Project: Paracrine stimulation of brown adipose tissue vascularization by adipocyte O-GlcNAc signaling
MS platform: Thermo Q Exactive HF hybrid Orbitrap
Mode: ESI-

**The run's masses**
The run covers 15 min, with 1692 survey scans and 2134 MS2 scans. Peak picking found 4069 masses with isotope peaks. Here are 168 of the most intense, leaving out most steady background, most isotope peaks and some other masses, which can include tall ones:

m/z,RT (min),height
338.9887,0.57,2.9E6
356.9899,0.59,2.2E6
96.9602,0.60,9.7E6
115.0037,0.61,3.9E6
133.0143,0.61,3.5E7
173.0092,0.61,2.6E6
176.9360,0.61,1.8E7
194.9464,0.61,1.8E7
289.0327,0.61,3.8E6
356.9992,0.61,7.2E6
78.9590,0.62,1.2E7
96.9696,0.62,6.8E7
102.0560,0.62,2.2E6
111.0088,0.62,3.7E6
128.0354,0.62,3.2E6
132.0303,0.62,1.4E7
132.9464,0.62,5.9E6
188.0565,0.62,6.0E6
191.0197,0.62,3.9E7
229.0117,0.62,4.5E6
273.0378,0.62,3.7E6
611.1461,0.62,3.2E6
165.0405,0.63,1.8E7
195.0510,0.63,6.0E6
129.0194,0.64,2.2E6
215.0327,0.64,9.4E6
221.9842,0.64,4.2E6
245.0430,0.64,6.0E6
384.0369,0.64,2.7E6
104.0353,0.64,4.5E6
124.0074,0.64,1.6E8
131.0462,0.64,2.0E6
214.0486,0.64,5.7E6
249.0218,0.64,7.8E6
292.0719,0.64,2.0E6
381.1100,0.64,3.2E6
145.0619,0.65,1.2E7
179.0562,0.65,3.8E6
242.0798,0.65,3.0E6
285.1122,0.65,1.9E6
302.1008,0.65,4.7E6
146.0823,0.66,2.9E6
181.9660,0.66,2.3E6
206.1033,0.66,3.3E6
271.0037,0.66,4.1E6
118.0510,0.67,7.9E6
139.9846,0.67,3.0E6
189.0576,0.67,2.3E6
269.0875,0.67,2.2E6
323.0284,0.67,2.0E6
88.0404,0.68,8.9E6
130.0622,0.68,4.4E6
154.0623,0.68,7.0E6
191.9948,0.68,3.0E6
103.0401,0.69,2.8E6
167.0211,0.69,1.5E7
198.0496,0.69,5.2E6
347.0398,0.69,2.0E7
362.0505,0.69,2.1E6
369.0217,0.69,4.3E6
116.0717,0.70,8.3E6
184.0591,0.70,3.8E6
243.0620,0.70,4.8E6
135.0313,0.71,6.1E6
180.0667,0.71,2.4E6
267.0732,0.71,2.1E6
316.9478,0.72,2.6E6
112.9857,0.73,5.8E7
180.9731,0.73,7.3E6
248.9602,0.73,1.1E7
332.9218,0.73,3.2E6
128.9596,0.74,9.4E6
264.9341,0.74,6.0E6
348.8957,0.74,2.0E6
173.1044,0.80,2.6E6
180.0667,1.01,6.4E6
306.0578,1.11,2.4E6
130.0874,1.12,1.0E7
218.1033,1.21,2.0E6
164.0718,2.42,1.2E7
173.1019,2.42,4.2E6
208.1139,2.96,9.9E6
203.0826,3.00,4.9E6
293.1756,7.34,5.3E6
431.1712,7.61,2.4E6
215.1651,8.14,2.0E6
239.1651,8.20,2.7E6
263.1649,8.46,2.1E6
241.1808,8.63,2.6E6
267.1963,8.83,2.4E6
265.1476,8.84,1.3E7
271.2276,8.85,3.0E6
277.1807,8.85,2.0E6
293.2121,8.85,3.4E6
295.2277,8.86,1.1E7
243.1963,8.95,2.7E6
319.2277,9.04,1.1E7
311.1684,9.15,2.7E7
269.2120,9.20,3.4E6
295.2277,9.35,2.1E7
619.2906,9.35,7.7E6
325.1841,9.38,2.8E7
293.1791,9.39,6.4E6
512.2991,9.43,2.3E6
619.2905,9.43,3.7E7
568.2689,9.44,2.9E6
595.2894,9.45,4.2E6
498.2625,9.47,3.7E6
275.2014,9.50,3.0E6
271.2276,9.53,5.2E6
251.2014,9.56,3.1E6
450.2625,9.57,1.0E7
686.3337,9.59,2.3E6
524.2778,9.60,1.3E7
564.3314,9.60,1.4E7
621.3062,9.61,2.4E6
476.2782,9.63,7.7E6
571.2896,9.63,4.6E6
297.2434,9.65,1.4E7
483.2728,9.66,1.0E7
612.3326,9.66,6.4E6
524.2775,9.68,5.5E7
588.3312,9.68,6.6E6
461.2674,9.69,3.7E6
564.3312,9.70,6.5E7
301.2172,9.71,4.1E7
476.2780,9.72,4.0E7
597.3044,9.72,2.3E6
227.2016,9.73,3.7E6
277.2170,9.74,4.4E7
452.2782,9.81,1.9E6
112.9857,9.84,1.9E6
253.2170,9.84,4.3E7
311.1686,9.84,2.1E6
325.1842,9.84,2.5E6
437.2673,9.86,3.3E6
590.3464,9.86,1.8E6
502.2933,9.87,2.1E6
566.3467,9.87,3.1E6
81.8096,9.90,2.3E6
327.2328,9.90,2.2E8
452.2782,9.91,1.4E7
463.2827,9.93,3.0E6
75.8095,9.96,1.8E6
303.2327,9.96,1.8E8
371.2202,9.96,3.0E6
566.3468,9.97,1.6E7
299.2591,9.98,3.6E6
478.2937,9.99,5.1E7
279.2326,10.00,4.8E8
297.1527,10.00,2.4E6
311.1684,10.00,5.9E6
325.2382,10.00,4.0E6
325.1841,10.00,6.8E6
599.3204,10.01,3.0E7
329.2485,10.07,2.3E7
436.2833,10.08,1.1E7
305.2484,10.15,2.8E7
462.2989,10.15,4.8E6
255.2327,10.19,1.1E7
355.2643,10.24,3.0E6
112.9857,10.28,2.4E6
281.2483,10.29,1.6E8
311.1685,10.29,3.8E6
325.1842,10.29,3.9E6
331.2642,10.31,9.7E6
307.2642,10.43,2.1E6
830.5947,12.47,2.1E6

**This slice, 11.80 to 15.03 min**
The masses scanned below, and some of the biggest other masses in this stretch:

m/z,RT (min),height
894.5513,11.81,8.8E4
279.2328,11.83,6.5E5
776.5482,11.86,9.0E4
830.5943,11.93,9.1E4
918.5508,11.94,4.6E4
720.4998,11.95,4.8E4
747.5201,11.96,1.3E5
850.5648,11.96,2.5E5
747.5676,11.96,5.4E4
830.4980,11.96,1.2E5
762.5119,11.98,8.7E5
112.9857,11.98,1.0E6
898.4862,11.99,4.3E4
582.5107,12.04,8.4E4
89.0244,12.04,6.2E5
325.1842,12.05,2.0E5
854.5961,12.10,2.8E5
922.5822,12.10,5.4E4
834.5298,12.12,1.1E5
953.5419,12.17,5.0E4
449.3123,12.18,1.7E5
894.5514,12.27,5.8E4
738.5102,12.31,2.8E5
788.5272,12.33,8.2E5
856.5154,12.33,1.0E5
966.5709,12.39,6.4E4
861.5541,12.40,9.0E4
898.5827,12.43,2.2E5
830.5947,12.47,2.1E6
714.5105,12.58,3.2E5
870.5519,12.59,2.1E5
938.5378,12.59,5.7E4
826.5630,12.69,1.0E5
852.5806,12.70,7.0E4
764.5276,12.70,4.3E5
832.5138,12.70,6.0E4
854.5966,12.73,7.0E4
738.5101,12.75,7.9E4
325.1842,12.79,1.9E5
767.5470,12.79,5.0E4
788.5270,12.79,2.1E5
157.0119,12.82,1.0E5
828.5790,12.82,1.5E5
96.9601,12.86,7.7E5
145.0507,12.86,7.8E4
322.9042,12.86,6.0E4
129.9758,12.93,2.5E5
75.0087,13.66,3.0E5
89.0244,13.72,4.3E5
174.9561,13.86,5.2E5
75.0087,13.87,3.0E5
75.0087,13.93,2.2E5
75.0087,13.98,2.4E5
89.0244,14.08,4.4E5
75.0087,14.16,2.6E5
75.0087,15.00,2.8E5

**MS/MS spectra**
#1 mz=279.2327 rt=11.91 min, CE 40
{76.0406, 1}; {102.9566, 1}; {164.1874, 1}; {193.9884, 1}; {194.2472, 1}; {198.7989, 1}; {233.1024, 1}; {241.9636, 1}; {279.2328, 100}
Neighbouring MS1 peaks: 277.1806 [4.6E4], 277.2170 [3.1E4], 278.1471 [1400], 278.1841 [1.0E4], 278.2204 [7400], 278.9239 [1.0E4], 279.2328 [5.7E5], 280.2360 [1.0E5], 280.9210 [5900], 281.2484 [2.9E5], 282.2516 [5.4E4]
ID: Best ion formula, uncertain: C18H31O2-. Possibly formed in the source.

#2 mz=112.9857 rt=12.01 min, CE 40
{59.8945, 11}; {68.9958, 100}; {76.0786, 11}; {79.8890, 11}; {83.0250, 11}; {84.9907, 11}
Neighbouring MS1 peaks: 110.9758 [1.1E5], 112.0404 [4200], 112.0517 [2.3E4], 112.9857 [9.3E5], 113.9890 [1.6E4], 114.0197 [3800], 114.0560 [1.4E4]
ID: Likely Trifluoroacetic acid, O=C(O)C(F)(F)F (C2HF3O2, [M-H]-).
Ranked candidates for C2HF3O2 [M-H]-:
- Trifluoroacetic acid, O=C(O)C(F)(F)F, p=0.76
- not listed, p=0.24
Fragment ions:
- 68.9958 CF3- (CO2 lost)
- 84.9907 CF3O- (CO lost)

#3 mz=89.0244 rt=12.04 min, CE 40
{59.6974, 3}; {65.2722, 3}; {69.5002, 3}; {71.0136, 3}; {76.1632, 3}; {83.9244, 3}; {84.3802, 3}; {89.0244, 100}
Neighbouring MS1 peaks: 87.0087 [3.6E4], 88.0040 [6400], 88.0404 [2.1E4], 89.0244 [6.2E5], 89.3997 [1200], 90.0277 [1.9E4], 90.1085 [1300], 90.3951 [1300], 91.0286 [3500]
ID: Composition C3H5O3-; not identified further. A better scan would help confirm this.

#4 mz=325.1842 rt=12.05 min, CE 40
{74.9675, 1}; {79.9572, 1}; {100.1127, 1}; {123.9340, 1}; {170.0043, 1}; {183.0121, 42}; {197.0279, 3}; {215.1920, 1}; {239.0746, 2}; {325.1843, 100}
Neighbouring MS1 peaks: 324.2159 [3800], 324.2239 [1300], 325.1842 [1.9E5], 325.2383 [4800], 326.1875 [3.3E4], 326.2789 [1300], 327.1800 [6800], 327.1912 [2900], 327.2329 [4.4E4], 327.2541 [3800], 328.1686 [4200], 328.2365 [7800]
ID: [M-H]- of C18H30O3S; a weak lead is 4-dodecan-6-ylbenzenesulfonic acid, CCCCCCC(CCCCC)c1ccc(S(=O)(=O)O)cc1 or something close to it.
Fragment ions:
- 183.0121 C8H7O3S- (C10H22 lost)
- 197.0279 C9H9O3S- (C9H20 lost)
- 325.1843 precursor

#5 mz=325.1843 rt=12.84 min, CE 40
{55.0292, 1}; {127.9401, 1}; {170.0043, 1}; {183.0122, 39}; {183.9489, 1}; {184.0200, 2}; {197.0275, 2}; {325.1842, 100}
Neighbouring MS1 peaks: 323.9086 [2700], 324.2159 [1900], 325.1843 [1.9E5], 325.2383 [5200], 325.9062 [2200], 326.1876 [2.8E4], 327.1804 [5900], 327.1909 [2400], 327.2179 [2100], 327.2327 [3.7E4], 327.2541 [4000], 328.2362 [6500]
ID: [M-H]- of C18H30O3S; a weak lead is 4-dodecan-6-ylbenzenesulfonic acid, CCCCCCC(CCCCC)c1ccc(S(=O)(=O)O)cc1 or something close to it.
Fragment ions:
- 183.0122 C8H7O3S- (C10H22 lost)
- 197.0275 C9H9O3S- (C9H20 lost)
- 325.1842 precursor

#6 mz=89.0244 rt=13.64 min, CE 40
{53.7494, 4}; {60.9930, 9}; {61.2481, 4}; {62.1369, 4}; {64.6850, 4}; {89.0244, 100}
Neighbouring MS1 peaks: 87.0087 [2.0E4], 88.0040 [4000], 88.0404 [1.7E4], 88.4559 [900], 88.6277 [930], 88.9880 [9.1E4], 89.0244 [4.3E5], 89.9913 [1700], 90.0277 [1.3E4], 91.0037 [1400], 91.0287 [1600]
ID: Composition C3H5O3-; not identified further. A better scan would help confirm this.

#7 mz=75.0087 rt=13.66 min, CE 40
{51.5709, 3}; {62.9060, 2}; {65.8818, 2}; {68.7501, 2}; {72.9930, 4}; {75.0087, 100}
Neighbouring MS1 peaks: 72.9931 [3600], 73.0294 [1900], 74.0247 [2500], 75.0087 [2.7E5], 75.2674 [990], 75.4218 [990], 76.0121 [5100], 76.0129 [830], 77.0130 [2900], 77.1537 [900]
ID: Ion C2H3O3-, likely [M-H]- of C2H4O3; structure open.

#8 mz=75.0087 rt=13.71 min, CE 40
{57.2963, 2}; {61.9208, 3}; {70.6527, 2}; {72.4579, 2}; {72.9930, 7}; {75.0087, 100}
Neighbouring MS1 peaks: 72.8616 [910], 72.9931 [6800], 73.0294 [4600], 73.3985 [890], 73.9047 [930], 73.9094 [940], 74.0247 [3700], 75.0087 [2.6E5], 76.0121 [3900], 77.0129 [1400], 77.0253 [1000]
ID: Composition C2H3O3-; not identified further. A better scan would help confirm this.

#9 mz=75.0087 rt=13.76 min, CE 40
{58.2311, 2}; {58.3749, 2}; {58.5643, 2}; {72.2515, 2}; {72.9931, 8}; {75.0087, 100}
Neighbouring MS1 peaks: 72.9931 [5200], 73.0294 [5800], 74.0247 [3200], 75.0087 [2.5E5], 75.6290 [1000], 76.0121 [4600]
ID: Composition C2H3O3-; not identified further. A better scan would help confirm this.

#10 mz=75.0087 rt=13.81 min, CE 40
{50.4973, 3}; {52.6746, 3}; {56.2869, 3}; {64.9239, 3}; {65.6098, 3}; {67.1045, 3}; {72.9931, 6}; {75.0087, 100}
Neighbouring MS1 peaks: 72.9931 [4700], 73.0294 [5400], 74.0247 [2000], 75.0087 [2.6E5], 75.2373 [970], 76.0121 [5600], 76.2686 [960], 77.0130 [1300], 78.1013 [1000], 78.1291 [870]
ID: Composition C2H3O3-; not identified further. A better scan would help confirm this.

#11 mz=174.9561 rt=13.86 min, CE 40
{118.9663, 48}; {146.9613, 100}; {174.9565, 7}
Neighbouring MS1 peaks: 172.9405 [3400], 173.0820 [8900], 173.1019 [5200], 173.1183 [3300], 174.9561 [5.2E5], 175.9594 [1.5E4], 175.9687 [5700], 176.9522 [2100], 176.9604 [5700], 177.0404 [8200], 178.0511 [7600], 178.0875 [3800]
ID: Reads as inorganic or metal-containing ion. A better scan would help confirm this.

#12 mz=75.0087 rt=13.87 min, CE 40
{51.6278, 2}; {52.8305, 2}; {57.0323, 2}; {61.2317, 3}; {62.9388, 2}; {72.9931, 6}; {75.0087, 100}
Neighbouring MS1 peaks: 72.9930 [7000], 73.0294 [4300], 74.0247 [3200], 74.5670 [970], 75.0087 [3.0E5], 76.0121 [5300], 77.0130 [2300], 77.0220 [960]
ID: Ion C2H3O3-, likely [M-H]- of C2H4O3; structure open.

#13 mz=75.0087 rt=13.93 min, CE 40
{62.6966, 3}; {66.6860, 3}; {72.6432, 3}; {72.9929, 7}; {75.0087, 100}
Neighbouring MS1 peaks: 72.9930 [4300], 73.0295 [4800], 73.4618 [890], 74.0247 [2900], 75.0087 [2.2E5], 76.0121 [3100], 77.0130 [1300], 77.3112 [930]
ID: Composition C2H3O3-; not identified further. A better scan would help confirm this.

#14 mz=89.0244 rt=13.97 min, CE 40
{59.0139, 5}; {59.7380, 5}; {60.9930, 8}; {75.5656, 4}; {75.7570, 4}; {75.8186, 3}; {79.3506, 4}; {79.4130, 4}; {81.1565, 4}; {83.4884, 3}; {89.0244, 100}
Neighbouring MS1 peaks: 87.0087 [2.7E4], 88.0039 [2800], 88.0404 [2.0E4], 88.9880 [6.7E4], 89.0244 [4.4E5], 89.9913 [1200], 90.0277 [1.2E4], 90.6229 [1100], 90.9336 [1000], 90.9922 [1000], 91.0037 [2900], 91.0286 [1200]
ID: Ion C3H5O3-, likely [M-H]- of C3H6O3; structure open.

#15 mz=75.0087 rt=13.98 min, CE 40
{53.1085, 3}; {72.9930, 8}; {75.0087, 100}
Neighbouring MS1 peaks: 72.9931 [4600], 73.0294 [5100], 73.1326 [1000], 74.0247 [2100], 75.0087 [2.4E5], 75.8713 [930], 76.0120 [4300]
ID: Composition C2H3O3-; not identified further. A better scan would help confirm this.

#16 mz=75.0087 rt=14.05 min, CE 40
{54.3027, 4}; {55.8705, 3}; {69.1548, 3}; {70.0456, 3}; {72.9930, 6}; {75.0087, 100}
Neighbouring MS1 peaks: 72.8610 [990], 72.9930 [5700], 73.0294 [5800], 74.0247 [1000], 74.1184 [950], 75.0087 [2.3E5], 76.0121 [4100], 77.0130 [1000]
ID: Composition C2H3O3-; not identified further. A better scan would help confirm this.

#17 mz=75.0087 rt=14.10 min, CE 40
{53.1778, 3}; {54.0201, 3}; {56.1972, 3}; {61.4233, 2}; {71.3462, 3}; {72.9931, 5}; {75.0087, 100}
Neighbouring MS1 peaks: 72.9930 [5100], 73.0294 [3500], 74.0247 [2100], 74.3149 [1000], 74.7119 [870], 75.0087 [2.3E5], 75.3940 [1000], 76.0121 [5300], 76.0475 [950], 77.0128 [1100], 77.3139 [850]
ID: Composition C2H3O3-; not identified further. A better scan would help confirm this.

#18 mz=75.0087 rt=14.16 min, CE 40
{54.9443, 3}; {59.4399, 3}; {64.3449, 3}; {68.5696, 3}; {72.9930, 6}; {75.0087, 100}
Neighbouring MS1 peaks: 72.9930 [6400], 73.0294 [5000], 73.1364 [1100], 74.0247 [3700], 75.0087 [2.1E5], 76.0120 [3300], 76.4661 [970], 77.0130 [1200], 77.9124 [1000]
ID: Composition C2H3O3-; not identified further. A better scan would help confirm this.

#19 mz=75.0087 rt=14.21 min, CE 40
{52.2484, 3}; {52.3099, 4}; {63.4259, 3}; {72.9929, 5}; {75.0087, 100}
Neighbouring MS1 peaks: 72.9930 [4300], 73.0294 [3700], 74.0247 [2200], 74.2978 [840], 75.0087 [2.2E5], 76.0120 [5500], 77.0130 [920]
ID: Composition C2H3O3-; not identified further. A better scan would help confirm this.

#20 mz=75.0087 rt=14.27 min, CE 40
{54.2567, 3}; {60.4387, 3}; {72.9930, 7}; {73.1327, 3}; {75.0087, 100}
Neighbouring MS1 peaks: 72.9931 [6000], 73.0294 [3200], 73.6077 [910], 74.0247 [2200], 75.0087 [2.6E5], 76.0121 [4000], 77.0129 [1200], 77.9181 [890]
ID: Composition C2H3O3-; not identified further. A better scan would help confirm this.

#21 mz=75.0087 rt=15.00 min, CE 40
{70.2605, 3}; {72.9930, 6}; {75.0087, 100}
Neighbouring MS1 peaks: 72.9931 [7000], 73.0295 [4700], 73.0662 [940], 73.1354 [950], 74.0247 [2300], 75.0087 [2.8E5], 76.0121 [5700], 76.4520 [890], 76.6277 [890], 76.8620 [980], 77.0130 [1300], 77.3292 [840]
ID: Composition C2H3O3-; not identified further. A better scan would help confirm this.

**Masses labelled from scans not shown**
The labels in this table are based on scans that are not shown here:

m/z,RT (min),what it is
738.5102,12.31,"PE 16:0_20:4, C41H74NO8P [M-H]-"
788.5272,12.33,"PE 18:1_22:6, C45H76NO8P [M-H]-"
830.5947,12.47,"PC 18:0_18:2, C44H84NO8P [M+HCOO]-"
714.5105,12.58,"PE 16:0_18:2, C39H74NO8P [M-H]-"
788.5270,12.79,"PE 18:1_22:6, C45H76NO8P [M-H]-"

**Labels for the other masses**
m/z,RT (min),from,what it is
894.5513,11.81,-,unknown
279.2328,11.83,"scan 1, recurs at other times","tentatively C18H31O2- (perhaps background, or a peak's tail)"
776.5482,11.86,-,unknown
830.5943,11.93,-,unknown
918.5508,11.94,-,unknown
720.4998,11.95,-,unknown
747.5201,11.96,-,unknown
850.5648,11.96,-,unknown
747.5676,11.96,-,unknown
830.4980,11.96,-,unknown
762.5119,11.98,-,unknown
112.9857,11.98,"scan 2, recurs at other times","likely Trifluoroacetic acid, C2HF3O2 [M-H]-, usually a lab contaminant (perhaps background, or a peak's tail)"
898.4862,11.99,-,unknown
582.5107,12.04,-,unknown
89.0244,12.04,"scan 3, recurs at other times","probably C3H5O3- (perhaps background, or a peak's tail)"
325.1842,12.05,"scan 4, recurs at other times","tentatively 4-dodecan-6-ylbenzenesulfonic acid or an isomer, C18H30O3S [M-H]-, usually a lab contaminant (perhaps background, or a peak's tail)"
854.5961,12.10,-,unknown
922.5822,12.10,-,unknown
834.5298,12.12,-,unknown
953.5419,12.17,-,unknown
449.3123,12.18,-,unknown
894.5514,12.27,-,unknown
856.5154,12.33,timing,probably [M-H+HCOONa]- of the molecule that gives 788.5272 (PE 18:1_22:6)
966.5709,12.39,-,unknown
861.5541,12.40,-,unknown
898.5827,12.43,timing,probably [M+HCOO+HCOONa]- of the molecule that gives 830.5947 (PC 18:0_18:2)
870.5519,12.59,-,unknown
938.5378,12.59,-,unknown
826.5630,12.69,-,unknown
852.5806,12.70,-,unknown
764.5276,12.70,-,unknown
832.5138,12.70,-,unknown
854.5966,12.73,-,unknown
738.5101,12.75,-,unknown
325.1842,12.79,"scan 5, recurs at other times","tentatively 4-dodecan-6-ylbenzenesulfonic acid or an isomer, C18H30O3S [M-H]-, usually a lab contaminant (perhaps background, or a peak's tail)"
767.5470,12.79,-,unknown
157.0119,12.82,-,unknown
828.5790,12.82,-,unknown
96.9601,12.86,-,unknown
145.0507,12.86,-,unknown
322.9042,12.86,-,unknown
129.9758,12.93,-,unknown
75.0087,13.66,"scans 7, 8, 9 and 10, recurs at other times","probably C2H4O3 [M-H]- (perhaps background, or a peak's tail)"
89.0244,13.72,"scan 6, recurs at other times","probably C3H5O3- (perhaps background, or a peak's tail)"
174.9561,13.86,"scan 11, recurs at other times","probably an inorganic or metal-containing ion (perhaps background, or a peak's tail)"
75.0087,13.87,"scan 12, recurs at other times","probably C2H4O3 [M-H]- (perhaps background, or a peak's tail)"
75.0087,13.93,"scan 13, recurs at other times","probably C2H3O3- (perhaps background, or a peak's tail)"
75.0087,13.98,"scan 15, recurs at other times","probably C2H3O3- (perhaps background, or a peak's tail)"
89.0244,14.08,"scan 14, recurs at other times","probably C3H6O3 [M-H]- (perhaps background, or a peak's tail)"
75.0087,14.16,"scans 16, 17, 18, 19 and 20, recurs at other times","probably C2H3O3- (perhaps background, or a peak's tail)"
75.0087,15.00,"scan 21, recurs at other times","probably C2H3O3- (perhaps background, or a peak's tail)"

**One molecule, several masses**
- At 12.33 min, 2 masses probably come from one molecule, PE 18:1_22:6 (C45H76NO8P): 788.5272 [M-H]- and 856.5154 [M-H+HCOONa]-.
- At 12.47 min, 2 masses probably come from one molecule, PC 18:0_18:2 (C44H84NO8P): 830.5947 [M+HCOO]- and 898.5827 [M+HCOO+HCOONa]-.